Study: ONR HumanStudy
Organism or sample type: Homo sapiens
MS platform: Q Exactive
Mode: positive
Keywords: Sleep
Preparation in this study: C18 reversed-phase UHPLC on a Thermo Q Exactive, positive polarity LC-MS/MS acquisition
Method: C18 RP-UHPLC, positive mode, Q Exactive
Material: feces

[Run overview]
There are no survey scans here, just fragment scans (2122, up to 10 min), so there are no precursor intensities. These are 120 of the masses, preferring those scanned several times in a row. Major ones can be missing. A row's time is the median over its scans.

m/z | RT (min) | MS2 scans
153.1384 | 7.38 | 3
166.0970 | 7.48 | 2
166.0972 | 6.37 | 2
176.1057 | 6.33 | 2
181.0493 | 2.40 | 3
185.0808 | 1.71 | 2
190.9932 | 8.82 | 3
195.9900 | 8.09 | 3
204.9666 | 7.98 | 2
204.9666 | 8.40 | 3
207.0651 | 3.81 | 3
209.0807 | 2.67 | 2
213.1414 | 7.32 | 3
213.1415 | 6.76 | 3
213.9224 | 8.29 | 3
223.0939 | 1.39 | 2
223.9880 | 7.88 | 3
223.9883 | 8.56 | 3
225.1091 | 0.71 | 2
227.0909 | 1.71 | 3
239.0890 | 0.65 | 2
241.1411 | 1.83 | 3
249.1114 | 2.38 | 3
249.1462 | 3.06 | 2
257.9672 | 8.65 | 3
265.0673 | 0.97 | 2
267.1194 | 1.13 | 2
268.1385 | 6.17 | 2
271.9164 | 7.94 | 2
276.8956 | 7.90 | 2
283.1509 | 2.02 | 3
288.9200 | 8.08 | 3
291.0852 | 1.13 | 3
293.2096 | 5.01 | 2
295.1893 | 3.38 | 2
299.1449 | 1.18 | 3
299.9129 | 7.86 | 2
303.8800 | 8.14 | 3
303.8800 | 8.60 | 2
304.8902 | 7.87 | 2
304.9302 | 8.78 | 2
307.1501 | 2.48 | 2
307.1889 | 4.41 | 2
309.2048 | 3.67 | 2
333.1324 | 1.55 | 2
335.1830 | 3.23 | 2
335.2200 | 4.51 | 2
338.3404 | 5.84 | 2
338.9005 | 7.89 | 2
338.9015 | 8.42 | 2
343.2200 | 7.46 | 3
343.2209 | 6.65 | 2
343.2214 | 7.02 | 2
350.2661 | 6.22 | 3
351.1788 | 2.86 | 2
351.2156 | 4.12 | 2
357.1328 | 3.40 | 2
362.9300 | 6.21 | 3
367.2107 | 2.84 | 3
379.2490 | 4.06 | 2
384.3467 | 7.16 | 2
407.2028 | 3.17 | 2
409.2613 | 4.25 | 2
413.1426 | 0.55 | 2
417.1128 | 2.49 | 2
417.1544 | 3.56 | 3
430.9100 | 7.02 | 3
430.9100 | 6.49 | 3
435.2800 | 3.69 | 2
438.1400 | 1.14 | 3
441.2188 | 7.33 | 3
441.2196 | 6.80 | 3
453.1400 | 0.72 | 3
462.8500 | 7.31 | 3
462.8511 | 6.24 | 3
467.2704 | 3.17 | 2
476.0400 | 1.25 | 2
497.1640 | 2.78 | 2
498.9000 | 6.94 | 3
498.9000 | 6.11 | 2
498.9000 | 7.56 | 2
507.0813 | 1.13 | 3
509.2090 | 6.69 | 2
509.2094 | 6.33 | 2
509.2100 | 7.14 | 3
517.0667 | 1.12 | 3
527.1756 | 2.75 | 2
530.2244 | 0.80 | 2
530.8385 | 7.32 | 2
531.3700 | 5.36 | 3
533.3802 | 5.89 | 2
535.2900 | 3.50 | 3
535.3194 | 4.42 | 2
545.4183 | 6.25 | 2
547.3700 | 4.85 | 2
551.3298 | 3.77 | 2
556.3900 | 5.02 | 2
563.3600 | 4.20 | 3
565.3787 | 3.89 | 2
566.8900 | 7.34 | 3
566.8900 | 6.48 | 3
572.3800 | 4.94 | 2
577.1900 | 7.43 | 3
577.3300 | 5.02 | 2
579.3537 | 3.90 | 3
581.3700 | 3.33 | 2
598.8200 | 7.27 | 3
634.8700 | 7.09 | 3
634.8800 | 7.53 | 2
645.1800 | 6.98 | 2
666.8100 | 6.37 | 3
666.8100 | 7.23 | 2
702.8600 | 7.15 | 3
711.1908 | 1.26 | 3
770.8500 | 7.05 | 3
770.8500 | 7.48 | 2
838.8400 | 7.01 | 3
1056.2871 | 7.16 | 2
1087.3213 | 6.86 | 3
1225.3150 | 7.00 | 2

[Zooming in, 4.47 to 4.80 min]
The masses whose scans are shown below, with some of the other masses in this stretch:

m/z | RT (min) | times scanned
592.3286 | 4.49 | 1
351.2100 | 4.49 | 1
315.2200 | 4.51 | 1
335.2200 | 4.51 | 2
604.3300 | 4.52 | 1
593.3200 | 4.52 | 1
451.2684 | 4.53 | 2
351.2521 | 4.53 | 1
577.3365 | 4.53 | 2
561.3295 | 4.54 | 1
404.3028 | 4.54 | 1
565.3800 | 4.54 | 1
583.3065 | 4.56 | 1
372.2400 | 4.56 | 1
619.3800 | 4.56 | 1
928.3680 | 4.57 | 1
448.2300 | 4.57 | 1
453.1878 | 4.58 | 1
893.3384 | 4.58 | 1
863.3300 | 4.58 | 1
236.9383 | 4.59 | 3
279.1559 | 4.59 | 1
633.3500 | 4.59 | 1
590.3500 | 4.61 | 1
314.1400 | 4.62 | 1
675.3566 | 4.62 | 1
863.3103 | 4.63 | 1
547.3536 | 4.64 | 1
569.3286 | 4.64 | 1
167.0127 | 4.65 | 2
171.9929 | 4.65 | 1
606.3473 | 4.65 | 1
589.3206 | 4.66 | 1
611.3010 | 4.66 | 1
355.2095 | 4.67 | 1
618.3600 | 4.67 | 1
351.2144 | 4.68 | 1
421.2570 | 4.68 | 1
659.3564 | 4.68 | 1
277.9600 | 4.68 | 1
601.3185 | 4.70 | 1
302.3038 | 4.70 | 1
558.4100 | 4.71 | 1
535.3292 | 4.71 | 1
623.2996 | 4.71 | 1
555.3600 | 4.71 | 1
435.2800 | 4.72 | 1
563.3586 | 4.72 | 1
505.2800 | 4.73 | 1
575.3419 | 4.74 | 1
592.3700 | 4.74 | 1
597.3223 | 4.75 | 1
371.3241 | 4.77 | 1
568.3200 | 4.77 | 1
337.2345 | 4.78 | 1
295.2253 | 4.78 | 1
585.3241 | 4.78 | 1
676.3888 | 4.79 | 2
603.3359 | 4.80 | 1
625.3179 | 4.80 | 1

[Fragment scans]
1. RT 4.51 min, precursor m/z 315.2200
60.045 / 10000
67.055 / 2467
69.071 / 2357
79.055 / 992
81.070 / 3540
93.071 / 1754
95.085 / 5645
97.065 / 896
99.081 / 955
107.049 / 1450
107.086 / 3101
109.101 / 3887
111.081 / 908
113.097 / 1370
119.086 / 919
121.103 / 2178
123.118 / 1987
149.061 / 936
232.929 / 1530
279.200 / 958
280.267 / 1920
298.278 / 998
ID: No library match. No confident formula. By mass alone: 113.097 C7H13O+, 109.101 C8H13+, 107.086 C8H11+, 95.085 C7H11+, 93.071 C7H9+, 81.070 C6H9+, 79.055 C6H7+, 69.071 C5H9+, 67.055 C5H7+, 60.045 C2H6NO+.

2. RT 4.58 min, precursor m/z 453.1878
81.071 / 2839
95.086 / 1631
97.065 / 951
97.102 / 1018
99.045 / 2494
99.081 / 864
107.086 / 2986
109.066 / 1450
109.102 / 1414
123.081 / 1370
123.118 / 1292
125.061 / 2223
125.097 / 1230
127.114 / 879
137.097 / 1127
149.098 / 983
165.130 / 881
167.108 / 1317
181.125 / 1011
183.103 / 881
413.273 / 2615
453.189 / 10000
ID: The ion is C24H30NaO7+. This ion alone may not settle the call. Estimated probability 0.96.
Annotated peaks:
  453.189 C24H30NaO7+ (precursor)
  125.097 C8H13O+
  125.061 C7H9O2+
  123.118 C9H15+
  123.081 C8H11O+
  109.102 C8H13+
  109.066 C7H9O+
  107.086 C8H11+
  99.081 C6H11O+
  99.045 C5H7O2+
  97.102 C7H13+
  97.065 C6H9O+
  95.086 C7H11+
  81.071 C6H9+

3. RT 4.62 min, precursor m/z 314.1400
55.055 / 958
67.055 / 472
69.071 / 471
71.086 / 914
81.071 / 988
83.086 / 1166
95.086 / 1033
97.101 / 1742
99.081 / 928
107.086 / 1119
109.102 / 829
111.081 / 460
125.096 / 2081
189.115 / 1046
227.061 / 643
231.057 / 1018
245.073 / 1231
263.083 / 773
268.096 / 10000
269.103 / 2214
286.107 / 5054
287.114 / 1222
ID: Tentatively Coumarin 314, CCOC(=O)c1cc2cc3c4c(c2oc1=O)CCCN4CCC3 (C18H19NO4, [M+H]+). Estimated probability 0.58.
Annotated peaks:
  286.107 C16H16NO4+ (loss of C2H4)
  268.096 C16H14NO3+ (loss of C2H6O)
  125.096 C8H13O+
  111.081 C7H11O+
  109.102 C8H13+
  107.086 C8H11+
  99.081 C6H11O+
  97.101 C7H13+
  95.086 C7H11+
  83.086 C6H11+
  81.071 C6H9+
  71.086 C5H11+
  69.071 C5H9+
  67.055 C5H7+
  55.055 C4H7+
Chance of each structure for C18H19NO4 [M+H]+:
  Coumarin 314, CCOC(=O)c1cc2cc3c4c(c2oc1=O)CCCN4CCC3 0.58
  other 0.42

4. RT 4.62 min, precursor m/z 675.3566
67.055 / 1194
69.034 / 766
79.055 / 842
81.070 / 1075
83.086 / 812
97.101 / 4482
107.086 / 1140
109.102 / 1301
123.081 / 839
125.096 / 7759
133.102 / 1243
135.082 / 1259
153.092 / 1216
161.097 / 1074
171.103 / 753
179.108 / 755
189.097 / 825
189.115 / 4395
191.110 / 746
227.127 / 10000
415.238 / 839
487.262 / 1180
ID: Best ion formula, uncertain: C33H55O14+. This ion alone may not settle the call. Estimated probability 0.63.
Annotated peaks:
  227.127 C12H19O4+
  179.108 C11H15O2+
  161.097 C11H13O+
  135.082 C9H11O+
  133.102 C10H13+
  125.096 C8H13O+
  123.081 C8H11O+
  109.102 C8H13+
  107.086 C8H11+
  97.101 C7H13+
  83.086 C6H11+
  81.070 C6H9+
  79.055 C6H7+
  69.034 C4H5O+
  67.055 C5H7+

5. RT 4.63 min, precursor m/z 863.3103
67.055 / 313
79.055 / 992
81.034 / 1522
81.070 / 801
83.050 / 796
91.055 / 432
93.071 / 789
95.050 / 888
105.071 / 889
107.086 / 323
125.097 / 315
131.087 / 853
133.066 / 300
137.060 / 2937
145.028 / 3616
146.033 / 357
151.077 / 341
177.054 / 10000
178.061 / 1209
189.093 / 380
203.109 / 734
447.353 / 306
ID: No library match. No confident formula. By mass alone: 105.071 C8H9+, 95.050 C6H7O+, 93.071 C7H9+, 83.050 C5H7O+, 81.070 C6H9+, 79.055 C6H7+.

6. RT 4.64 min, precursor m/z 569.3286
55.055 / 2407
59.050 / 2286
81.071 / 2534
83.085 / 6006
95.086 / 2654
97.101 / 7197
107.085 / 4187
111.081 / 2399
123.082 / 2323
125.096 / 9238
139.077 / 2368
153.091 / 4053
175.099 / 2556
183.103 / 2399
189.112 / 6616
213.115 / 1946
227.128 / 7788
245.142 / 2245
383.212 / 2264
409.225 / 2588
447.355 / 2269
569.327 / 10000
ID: Best ion formula, uncertain: C28H50NaO10+.
Annotated peaks:
  569.327 C28H50NaO10+ (precursor)
  227.128 C12H19O4+
  189.112 C9H17O4+
  153.091 C9H13O2+
  125.096 C8H13O+
  123.082 C8H11O+
  111.081 C7H11O+
  107.085 C8H11+
  97.101 C7H13+
  95.086 C7H11+
  83.085 C6H11+
  81.071 C6H9+
  59.050 C3H7O+
  55.055 C4H7+

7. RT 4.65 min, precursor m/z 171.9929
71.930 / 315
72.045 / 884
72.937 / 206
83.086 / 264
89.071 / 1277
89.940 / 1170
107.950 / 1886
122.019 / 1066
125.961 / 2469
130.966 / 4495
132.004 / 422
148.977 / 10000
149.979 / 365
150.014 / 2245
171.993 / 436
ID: Likely inorganic or metal-containing ion. Estimated probability 0.80.

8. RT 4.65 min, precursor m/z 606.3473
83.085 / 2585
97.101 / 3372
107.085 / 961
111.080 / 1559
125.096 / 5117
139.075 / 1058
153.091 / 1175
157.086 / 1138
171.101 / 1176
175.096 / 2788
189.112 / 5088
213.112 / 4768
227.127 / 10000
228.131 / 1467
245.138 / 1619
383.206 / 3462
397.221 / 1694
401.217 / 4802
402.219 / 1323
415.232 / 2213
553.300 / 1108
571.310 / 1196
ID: Best ion formula, uncertain: C29H52NO12+.
Annotated peaks:
  571.310 C29H47O11+ (loss of H2O + NH3)
  553.300 C29H45O10+ (loss of 2 H2O + NH3)
  415.232 C21H35O8+
  401.217 C20H33O8+
  397.221 C21H33O7+
  383.206 C20H31O7+
  245.138 C12H21O5+
  227.127 C12H19O4+
  213.112 C11H17O4+
  189.112 C9H17O4+
  175.096 C8H15O4+
  171.101 C9H15O3+
  157.086 C8H13O3+
  153.091 C9H13O2+
  139.075 C8H11O2+
  125.096 C8H13O+
  111.080 C7H11O+
  107.085 C8H11+
  97.101 C7H13+
  83.085 C6H11+

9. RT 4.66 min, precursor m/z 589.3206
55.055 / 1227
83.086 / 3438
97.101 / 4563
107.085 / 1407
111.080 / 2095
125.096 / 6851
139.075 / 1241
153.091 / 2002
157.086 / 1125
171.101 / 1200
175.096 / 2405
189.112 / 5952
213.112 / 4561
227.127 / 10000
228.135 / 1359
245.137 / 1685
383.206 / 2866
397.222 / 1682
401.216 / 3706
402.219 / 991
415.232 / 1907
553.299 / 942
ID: Best ion formula, uncertain: C29H49O12+.
Annotated peaks:
  553.299 C29H45O10+ (loss of 2 H2O)
  415.232 C21H35O8+
  401.216 C20H33O8+
  397.222 C21H33O7+
  383.206 C20H31O7+
  245.137 C12H21O5+
  227.127 C12H19O4+
  213.112 C11H17O4+
  189.112 C9H17O4+
  175.096 C8H15O4+
  171.101 C9H15O3+
  157.086 C8H13O3+
  153.091 C9H13O2+
  139.075 C8H11O2+
  125.096 C8H13O+
  111.080 C7H11O+
  107.085 C8H11+
  97.101 C7H13+
  83.086 C6H11+
  55.055 C4H7+

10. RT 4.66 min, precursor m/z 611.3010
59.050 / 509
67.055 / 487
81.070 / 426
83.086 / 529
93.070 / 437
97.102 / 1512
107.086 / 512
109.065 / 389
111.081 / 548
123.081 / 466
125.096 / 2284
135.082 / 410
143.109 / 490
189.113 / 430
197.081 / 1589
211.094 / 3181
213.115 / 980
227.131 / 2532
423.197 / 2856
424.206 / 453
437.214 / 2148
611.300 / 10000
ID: Best ion formula, uncertain: C29H48NaO12+.
Annotated peaks:
  611.300 C29H48NaO12+ (precursor)
  423.197 C20H32NaO8+
  211.094 C9H16NaO4+
  197.081 C10H13O4+
  189.113 C9H17O4+
  125.096 C8H13O+
  123.081 C8H11O+
  111.081 C7H11O+
  109.065 C7H9O+
  107.086 C8H11+
  97.102 C7H13+
  93.070 C7H9+
  83.086 C6H11+
  81.070 C6H9+
  67.055 C5H7+
  59.050 C3H7O+

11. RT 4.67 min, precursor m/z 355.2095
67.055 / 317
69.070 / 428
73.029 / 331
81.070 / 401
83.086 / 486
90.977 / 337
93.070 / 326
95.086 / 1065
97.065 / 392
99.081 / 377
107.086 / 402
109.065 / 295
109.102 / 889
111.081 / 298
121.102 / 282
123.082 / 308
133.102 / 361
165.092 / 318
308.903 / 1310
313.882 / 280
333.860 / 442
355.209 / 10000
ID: Likely formula C19H30O6 ([M+H]+, ion C19H31O6+). A better scan would help confirm this. Estimated probability 0.79.
Annotated peaks:
  355.209 C19H31O6+ (precursor)
  165.092 C10H13O2+
  133.102 C10H13+
  121.102 C9H13+
  111.081 C7H11O+
  109.102 C8H13+
  109.065 C7H9O+
  107.086 C8H11+
  99.081 C6H11O+
  97.065 C6H9O+
  95.086 C7H11+
  93.070 C7H9+
  83.086 C6H11+
  81.070 C6H9+
  73.029 C3H5O2+
  69.070 C5H9+
  67.055 C5H7+

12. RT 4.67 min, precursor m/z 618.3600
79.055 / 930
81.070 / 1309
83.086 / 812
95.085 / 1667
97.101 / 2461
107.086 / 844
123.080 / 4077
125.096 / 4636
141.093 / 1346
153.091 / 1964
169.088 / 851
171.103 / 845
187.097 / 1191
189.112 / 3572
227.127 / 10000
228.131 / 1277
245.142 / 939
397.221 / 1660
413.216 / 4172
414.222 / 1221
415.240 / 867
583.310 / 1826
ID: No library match. No confident formula. By mass alone: 107.086 C8H11+, 97.101 C7H13+, 95.085 C7H11+, 83.086 C6H11+, 81.070 C6H9+, 79.055 C6H7+.

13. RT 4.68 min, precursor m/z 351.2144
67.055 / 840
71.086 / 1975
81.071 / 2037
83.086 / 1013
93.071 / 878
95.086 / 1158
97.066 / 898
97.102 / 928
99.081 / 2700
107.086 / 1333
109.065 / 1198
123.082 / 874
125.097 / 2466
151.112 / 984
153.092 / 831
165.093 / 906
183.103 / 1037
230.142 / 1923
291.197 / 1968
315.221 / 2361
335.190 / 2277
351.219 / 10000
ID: Best ion formula, uncertain: C20H31O5+. Estimated probability 0.59.
Annotated peaks:
  351.219 C20H31O5+ (precursor)
  291.197 C18H27O3+ (loss of C2H4O2)
  153.092 C9H13O2+
  151.112 C10H15O+
  125.097 C8H13O+
  109.065 C7H9O+
  107.086 C8H11+
  99.081 C6H11O+
  97.102 C7H13+
  97.066 C6H9O+
  95.086 C7H11+
  93.071 C7H9+
  83.086 C6H11+
  81.071 C6H9+
  71.086 C5H11+
  67.055 C5H7+

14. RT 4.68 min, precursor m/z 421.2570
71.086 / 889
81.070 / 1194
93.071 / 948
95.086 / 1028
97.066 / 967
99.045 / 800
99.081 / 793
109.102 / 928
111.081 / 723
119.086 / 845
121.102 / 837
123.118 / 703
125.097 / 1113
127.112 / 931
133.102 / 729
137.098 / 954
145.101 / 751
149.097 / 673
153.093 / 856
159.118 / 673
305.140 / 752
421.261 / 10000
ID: Best ion formula, uncertain: C24H37O6+. Estimated probability 0.57.
Annotated peaks:
  421.261 C24H37O6+ (precursor)
  305.140 C17H21O5+
  159.118 C12H15+
  145.101 C11H13+
  133.102 C10H13+
  127.112 C8H15O+
  125.097 C8H13O+
  123.118 C9H15+
  121.102 C9H13+
  119.086 C9H11+
  111.081 C7H11O+
  109.102 C8H13+
  99.081 C6H11O+
  99.045 C5H7O2+
  97.066 C6H9O+
  95.086 C7H11+
  93.071 C7H9+
  81.070 C6H9+
  71.086 C5H11+
Chance of each structure for C24H36O6 [M+H]+:
  CCCC(=O)OC1CC2C(C)(C)CCCC2(C)C2CCC3C(=O)OC4OC(O)C12C43 0.14
  other 0.86

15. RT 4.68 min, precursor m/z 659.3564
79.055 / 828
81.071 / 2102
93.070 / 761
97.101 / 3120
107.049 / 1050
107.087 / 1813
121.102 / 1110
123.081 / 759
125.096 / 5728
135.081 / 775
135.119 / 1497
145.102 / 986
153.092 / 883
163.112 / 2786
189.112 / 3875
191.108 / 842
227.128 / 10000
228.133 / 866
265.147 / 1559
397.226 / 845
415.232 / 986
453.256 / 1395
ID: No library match. No confident formula. By mass alone: 153.092 C9H13O2+, 145.102 C11H13+, 135.081 C9H11O+, 123.081 C8H11O+, 121.102 C9H13+, 107.087 C8H11+, 97.101 C7H13+, 93.070 C7H9+, 81.071 C6H9+, 79.055 C6H7+.

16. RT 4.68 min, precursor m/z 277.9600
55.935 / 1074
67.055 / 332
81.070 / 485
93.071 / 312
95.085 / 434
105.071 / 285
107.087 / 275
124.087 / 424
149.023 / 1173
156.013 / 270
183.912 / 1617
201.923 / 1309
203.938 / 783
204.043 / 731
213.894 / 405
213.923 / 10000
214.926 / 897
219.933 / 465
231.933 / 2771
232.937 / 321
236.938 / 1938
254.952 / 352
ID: Likely inorganic or metal-containing ion. Estimated probability 0.80.

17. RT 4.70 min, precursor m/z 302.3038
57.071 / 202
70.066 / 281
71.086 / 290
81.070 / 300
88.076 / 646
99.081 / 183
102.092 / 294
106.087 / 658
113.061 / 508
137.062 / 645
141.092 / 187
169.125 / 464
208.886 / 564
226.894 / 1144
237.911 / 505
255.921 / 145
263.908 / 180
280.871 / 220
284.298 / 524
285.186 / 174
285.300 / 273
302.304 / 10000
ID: The ion is C18H40NO2+.

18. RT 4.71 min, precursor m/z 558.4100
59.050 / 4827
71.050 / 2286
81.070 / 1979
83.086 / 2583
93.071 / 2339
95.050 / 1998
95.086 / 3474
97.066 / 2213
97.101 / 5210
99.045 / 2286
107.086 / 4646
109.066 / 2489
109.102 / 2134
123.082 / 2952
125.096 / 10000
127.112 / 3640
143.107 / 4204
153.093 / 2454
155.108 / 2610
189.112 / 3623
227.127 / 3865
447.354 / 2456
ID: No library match. No confident formula. By mass alone: 123.082 C8H11O+, 109.102 C8H13+, 109.066 C7H9O+, 107.086 C8H11+, 99.045 C5H7O2+, 97.101 C7H13+, 97.066 C6H9O+, 95.086 C7H11+, 95.050 C6H7O+, 93.071 C7H9+, 83.086 C6H11+, 81.070 C6H9+, 71.050 C4H7O+, 59.050 C3H7O+.

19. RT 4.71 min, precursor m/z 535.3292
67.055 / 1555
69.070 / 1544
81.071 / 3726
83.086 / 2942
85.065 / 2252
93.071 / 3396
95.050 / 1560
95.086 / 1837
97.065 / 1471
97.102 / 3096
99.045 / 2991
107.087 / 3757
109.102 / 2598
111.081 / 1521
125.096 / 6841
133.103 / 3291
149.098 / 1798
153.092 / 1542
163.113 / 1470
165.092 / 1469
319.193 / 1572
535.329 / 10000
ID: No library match. No confident formula. By mass alone: 111.081 C7H11O+, 109.102 C8H13+, 107.087 C8H11+, 99.045 C5H7O2+, 97.102 C7H13+, 95.086 C7H11+, 93.071 C7H9+, 83.086 C6H11+, 81.071 C6H9+, 69.070 C5H9+, 67.055 C5H7+.

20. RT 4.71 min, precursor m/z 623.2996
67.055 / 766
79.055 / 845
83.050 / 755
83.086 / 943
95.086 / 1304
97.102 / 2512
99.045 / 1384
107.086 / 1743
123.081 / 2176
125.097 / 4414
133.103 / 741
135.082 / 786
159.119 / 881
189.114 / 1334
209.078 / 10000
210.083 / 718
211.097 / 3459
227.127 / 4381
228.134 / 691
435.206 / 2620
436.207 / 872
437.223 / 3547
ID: Likely formula C30H48O12 ([M+Na]+, ion C30H48NaO12+). This ion alone may not settle the call. Estimated probability 0.83.
Annotated peaks:
  211.097 C11H15O4+
  209.078 C9H14NaO4+
  123.081 C8H11O+
  107.086 C8H11+
  99.045 C5H7O2+
  97.102 C7H13+
  95.086 C7H11+
  83.086 C6H11+
  83.050 C5H7O+
  79.055 C6H7+
  67.055 C5H7+

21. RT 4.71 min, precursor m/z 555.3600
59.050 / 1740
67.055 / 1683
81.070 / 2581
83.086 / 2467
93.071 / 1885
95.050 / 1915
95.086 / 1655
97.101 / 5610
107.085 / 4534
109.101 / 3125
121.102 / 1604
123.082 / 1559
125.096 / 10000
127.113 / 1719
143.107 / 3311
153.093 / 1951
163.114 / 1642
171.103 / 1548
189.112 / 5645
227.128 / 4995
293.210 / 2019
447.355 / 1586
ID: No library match. No confident formula. By mass alone: 123.082 C8H11O+, 109.101 C8H13+, 107.085 C8H11+, 97.101 C7H13+, 95.086 C7H11+, 95.050 C6H7O+, 93.071 C7H9+, 83.086 C6H11+, 81.070 C6H9+, 67.055 C5H7+, 59.050 C3H7O+.

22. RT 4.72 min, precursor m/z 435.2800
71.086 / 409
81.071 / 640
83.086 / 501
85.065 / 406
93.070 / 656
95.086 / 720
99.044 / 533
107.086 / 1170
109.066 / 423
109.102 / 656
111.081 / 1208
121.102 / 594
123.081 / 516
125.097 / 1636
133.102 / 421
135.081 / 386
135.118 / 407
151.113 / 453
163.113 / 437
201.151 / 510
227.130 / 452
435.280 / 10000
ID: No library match. No confident formula. By mass alone: 135.118 C10H15+, 125.097 C8H13O+, 123.081 C8H11O+, 121.102 C9H13+, 111.081 C7H11O+, 109.102 C8H13+, 109.066 C7H9O+, 107.086 C8H11+, 95.086 C7H11+, 93.070 C7H9+, 85.065 C5H9O+, 83.086 C6H11+, 81.071 C6H9+, 71.086 C5H11+.

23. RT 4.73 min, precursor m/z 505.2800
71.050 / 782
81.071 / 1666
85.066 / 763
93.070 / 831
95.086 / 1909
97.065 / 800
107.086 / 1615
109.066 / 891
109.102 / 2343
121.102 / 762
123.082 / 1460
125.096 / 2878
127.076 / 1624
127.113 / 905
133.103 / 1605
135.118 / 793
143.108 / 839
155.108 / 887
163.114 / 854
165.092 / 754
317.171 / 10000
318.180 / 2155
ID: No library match. No confident formula. By mass alone: 127.113 C8H15O+, 127.076 C7H11O2+, 123.082 C8H11O+, 121.102 C9H13+, 109.102 C8H13+, 109.066 C7H9O+, 107.086 C8H11+, 97.065 C6H9O+, 95.086 C7H11+, 93.070 C7H9+, 85.066 C5H9O+, 81.071 C6H9+, 71.050 C4H7O+.

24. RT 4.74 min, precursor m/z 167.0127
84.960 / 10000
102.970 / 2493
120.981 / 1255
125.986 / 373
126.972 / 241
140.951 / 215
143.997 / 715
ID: Likely inorganic or metal-containing ion. Estimated probability 0.80.

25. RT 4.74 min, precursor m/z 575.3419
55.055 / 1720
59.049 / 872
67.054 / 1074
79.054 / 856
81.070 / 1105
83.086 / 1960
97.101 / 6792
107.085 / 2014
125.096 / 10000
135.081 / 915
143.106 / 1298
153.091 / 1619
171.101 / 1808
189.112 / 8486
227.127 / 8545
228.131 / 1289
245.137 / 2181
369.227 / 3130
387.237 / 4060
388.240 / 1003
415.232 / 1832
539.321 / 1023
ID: Best ion formula, uncertain: C29H51O11+.
Annotated peaks:
  539.321 C29H47O9+ (loss of 2 H2O)
  415.232 C21H35O8+
  387.237 C20H35O7+
  369.227 C20H33O6+
  245.137 C12H21O5+
  227.127 C12H19O4+
  189.112 C9H17O4+
  171.101 C9H15O3+
  153.091 C9H13O2+
  143.106 C8H15O2+
  135.081 C9H11O+
  125.096 C8H13O+
  107.085 C8H11+
  97.101 C7H13+
  83.086 C6H11+
  81.070 C6H9+
  79.054 C6H7+
  67.054 C5H7+
  59.049 C3H7O+
  55.055 C4H7+

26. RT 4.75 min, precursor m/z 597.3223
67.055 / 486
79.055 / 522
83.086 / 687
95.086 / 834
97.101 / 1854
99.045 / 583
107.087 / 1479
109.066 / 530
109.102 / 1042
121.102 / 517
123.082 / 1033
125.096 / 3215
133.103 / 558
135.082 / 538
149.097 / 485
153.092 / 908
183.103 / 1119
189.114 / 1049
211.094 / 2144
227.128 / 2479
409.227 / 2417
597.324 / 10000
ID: Best ion formula, uncertain: C29H50NaO11+.
Annotated peaks:
  597.324 C29H50NaO11+ (precursor)
  227.128 C12H19O4+
  211.094 C9H16NaO4+
  183.103 C10H15O3+
  135.082 C9H11O+
  125.096 C8H13O+
  123.082 C8H11O+
  121.102 C9H13+
  109.102 C8H13+
  109.066 C7H9O+
  107.087 C8H11+
  99.045 C5H7O2+
  97.101 C7H13+
  95.086 C7H11+
  83.086 C6H11+
  79.055 C6H7+
  67.055 C5H7+

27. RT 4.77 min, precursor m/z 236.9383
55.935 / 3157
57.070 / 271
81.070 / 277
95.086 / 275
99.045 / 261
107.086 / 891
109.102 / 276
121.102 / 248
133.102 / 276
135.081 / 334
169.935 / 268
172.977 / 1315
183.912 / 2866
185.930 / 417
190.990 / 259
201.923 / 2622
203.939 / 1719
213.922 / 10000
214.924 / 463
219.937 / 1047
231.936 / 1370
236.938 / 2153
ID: Likely inorganic or metal-containing ion. Estimated probability 0.80.

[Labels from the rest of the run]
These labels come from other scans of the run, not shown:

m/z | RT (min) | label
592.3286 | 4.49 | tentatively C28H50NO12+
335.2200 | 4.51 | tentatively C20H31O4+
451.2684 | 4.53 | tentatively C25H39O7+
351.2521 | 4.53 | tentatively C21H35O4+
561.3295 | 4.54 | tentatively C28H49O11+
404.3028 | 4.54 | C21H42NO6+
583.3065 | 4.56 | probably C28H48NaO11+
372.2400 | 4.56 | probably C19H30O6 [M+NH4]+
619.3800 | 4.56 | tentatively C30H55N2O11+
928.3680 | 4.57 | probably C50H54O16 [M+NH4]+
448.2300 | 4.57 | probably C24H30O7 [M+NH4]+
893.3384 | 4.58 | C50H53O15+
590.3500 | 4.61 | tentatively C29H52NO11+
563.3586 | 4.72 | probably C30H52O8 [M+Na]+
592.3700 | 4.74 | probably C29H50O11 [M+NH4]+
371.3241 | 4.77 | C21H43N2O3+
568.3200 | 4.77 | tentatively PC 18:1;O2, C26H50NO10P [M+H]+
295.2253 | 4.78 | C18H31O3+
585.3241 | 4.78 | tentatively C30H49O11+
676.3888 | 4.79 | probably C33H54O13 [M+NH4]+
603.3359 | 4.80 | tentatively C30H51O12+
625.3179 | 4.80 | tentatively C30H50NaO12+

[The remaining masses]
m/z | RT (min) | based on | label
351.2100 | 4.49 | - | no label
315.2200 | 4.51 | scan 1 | no label
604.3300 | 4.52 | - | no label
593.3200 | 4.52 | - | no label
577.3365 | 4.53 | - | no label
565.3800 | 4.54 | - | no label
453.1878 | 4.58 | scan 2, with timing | probably [M+Na]+ of the molecule that gives 448.2300 (C24H30O7)
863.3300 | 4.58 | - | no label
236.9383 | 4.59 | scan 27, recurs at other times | probably an inorganic or metal-containing ion (perhaps background, or a peak's tail)
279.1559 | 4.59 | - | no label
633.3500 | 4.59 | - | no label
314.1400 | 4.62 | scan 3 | tentatively Coumarin 314, C18H19NO4 [M+H]+, usually a lab contaminant
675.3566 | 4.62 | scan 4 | tentatively C33H55O14+
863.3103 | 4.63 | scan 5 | no label
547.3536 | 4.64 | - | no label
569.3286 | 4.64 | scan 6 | tentatively C28H50NaO10+
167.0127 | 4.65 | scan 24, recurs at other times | probably an inorganic or metal-containing ion (perhaps background, or a peak's tail)
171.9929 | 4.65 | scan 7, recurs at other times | probably an inorganic or metal-containing ion (perhaps background, or a peak's tail)
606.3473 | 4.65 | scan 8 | tentatively C29H52NO12+
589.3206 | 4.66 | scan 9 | tentatively C29H49O12+
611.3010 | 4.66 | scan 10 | tentatively C29H48NaO12+
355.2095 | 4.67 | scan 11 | probably C19H30O6 [M+H]+
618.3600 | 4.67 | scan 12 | no label
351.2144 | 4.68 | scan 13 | tentatively C20H31O5+
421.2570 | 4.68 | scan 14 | tentatively C24H37O6+
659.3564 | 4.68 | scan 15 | no label
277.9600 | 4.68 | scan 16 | probably an inorganic or metal-containing ion
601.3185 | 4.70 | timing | probably [M+H]+ of the molecule that gives 623.2996 (C30H48O12)
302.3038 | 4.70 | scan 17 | probably C18H40NO2+
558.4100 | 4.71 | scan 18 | no label
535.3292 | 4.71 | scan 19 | no label
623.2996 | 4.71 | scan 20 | probably C30H48O12 [M+Na]+
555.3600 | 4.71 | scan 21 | no label
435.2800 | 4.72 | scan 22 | no label
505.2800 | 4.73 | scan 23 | no label
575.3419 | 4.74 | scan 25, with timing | probably [M+H]+ of the molecule that gives 592.3700 (C29H50O11)
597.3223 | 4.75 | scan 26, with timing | probably [M+Na]+ of the molecule that gives 592.3700 (C29H50O11)
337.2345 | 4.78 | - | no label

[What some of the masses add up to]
- At 4.57 min, 2 masses probably come from one molecule, C24H30O7: 448.2300 [M+NH4]+ and 453.1878 [M+Na]+.
- At 4.71 min, 2 masses probably come from one molecule, C30H48O12: 623.2996 [M+Na]+ and 601.3185 [M+H]+.
- At 4.74 min, 3 masses probably come from one molecule, C29H50O11: 592.3700 [M+NH4]+, 575.3419 [M+H]+ and 597.3223 [M+Na]+.